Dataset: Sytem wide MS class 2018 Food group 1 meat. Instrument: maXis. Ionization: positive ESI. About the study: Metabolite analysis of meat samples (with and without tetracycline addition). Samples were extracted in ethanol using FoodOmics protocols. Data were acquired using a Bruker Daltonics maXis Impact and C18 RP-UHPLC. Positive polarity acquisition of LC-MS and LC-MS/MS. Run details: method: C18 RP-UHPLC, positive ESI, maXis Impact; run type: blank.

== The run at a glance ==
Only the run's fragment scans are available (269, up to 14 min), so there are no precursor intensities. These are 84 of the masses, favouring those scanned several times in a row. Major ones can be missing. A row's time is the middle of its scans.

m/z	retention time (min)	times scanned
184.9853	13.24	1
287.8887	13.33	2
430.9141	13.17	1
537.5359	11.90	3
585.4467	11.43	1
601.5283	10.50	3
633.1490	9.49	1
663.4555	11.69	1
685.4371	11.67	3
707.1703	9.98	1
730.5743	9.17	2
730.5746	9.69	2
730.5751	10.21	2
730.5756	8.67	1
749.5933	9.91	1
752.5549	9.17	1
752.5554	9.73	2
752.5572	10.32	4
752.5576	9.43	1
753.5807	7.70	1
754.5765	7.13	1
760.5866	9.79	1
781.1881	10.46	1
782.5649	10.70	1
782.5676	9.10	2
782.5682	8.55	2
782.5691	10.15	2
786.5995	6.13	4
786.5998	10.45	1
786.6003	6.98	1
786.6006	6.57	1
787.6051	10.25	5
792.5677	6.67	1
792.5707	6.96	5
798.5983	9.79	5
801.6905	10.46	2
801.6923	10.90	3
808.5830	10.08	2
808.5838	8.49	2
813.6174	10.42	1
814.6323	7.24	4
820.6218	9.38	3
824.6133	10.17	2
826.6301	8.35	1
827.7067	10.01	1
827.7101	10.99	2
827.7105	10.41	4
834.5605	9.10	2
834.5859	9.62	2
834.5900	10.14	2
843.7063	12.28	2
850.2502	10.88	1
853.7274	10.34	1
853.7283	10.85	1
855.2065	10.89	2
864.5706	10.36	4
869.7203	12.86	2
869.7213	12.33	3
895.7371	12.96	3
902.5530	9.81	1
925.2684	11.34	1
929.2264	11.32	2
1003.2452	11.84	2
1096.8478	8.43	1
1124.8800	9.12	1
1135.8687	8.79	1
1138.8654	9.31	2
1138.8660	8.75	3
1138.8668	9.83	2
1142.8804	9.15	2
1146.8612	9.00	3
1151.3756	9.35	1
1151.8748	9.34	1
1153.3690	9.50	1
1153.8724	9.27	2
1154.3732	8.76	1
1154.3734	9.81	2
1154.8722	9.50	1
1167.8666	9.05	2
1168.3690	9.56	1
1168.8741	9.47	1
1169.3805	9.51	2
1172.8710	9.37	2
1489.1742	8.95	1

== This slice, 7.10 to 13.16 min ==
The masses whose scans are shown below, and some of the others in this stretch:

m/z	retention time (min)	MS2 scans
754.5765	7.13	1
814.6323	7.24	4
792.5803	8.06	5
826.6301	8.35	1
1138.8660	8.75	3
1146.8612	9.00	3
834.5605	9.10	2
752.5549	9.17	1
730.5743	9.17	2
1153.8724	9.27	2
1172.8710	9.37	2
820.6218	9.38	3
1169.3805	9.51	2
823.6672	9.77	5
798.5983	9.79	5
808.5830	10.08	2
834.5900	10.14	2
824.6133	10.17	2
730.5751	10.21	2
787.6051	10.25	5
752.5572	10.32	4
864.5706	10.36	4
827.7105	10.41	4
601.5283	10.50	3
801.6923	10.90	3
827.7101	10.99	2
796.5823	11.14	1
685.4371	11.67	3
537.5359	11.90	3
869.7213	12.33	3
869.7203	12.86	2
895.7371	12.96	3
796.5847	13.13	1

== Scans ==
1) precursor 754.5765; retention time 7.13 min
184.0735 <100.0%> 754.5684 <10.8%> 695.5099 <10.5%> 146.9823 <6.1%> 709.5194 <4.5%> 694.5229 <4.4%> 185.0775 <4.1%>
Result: Tentative composition C43H81NO7P+. Estimated probability 0.66.
Peaks: 754.5684 = precursor; 709.5194 = C41H74O7P+ (C2H7N lost)

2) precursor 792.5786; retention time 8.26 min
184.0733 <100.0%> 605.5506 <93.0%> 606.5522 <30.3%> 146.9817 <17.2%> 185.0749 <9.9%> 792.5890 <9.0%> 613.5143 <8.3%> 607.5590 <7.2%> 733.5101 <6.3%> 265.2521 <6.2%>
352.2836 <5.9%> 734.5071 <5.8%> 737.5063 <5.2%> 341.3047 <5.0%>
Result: Probably PC 34:1;O2, C42H82NO10P, as [M+H]+. This scan alone may not settle the call. Estimated probability 0.70.
Peaks: 605.5506 = C39H73O4+ (C3H10NO6P lost); 352.2836 = C21H38NO3+; 341.3047 = C21H41O3+; 265.2521 = C18H33O+

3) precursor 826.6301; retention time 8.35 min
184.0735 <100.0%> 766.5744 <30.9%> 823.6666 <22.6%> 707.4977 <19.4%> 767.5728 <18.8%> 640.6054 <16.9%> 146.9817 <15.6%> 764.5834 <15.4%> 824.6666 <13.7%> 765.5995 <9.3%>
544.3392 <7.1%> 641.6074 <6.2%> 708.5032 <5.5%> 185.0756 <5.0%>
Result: C47H89NO8P+; most likely C47H88NO8P as [M+H]+. No structure assigned. Estimated probability 0.77.
Peaks: 766.5744 = C44H81NO7P+ (C3H8O lost); 640.6054 = C43H78NO2+ (C4H11O6P lost); 544.3392 = C28H51NO7P+

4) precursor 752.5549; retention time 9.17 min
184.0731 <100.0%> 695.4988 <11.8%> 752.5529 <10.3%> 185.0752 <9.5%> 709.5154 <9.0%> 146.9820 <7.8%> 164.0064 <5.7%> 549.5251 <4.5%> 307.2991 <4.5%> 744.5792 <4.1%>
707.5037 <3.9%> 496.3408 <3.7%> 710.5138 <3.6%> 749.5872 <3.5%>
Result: Tentative composition C43H79NO7P+.
Peaks: 752.5529 = precursor; 709.5154 = C41H74O7P+ (C2H5N lost); 695.4988 = C40H72O7P+ (C3H7N lost); 549.5251 = C36H69O3+; 307.2991 = C21H39O+

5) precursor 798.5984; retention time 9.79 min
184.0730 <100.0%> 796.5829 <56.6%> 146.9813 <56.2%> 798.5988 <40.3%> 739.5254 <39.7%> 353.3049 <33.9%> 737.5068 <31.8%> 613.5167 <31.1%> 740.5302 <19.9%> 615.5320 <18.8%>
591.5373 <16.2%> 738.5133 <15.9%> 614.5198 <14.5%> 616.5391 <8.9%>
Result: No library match. No confident formula. Precursor loses C3H9N to 739.5254.

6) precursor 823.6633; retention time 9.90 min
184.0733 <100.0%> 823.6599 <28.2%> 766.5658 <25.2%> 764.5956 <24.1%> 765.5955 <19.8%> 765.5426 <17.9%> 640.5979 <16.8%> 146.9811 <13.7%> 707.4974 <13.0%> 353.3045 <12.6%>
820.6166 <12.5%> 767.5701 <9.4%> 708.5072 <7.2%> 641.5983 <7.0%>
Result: Tentative composition C46H93N2NaO6P+. Estimated probability 0.84.
Peaks: 823.6599 = precursor; 764.5956 = C43H84NNaO6P+ (C3H9N lost)

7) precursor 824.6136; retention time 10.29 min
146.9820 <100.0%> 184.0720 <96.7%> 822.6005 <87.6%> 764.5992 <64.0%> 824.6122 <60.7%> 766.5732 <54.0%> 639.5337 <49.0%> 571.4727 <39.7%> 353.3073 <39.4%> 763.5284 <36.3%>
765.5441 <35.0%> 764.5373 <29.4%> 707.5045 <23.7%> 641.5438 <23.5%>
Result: Tentative composition C45H88NNaO8P+. The call may need more than this one scan. Estimated probability 0.64.
Peaks: 824.6122 = precursor; 765.5441 = C42H79NaO8P+ (C3H9N lost)

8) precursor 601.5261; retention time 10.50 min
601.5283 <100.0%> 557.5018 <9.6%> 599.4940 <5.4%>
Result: Likely inorganic or metal-containing ion. This scan alone may not settle the call. Estimated probability 0.75.

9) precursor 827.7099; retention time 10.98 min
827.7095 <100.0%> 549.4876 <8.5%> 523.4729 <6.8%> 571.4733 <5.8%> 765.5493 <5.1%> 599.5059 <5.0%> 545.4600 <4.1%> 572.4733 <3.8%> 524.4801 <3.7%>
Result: C53H95O6+; most likely C53H94O6 as [M+H]+. No structure assigned. Estimated probability 0.82. Likely class: Glycerolipids.
Peaks: 827.7095 = precursor; 599.5059 = C39H67O4+; 571.4733 = C37H63O4+; 549.4876 = C35H65O4+; 523.4729 = C33H63O4+

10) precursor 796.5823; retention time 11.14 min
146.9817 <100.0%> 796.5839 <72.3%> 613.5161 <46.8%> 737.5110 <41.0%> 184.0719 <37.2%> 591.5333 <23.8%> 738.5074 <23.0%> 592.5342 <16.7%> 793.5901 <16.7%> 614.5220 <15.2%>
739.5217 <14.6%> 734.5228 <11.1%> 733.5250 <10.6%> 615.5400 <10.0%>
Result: Tentative composition C45H83NO8P+.

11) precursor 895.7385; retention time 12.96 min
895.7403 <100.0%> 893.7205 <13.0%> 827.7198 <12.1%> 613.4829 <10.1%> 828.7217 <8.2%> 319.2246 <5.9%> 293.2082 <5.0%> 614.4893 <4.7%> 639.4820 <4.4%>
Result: Ion formula C55H100NaO7+; adduct and structure open. Estimated probability 0.97. Likely class: Glycerolipids.
Peaks: 895.7403 = precursor; 319.2246 = C18H32NaO3+; 293.2082 = C16H30NaO3+

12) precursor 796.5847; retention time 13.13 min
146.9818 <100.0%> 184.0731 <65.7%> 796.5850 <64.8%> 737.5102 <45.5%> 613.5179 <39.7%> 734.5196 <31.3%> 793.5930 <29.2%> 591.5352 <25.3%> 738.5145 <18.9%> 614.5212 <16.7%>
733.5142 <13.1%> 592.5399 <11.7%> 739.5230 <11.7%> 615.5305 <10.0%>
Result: Tentative composition C45H83NO8P+. Estimated probability 0.84. Likely class: Glycerophospholipids.
Peaks: 796.5850 = precursor; 739.5230 = C42H76O8P+ (C3H7N lost); 737.5102 = C42H74O8P+ (C3H9N lost); 733.5142 = C43H74O7P+; 613.5179 = C40H69O4+ (C5H14NO4P lost); 591.5352 = C38H71O4+

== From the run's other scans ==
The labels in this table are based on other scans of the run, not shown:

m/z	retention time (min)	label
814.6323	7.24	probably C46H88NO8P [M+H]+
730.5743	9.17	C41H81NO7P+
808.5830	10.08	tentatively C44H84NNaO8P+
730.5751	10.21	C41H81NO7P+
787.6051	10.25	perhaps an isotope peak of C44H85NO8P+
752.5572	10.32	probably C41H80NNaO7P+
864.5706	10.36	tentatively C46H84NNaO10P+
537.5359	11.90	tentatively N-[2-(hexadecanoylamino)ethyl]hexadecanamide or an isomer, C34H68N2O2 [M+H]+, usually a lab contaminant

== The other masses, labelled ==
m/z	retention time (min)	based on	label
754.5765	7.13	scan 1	tentatively C43H81NO7P+
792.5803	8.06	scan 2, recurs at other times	likely PC 34:1;O2, C42H82NO10P [M+H]+ (perhaps background, or a peak's tail)
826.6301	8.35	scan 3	probably C47H88NO8P [M+H]+
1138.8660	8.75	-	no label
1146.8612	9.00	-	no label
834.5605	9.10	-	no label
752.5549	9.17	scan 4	tentatively C43H79NO7P+
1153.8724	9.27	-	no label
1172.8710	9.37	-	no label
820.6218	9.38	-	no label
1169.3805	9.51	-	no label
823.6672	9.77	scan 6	tentatively C46H93N2NaO6P+
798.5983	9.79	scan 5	no label
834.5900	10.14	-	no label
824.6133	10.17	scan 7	tentatively C45H88NNaO8P+
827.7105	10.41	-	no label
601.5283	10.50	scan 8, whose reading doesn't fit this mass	no label
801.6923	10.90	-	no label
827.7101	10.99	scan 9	probably C53H94O6 [M+H]+
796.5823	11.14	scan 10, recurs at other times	tentatively C45H83NO8P+ (perhaps background, or a peak's tail)
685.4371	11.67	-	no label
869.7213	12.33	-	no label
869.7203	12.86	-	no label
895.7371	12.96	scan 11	C55H100NaO7+
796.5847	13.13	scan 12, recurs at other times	tentatively C45H83NO8P+ (perhaps background, or a peak's tail)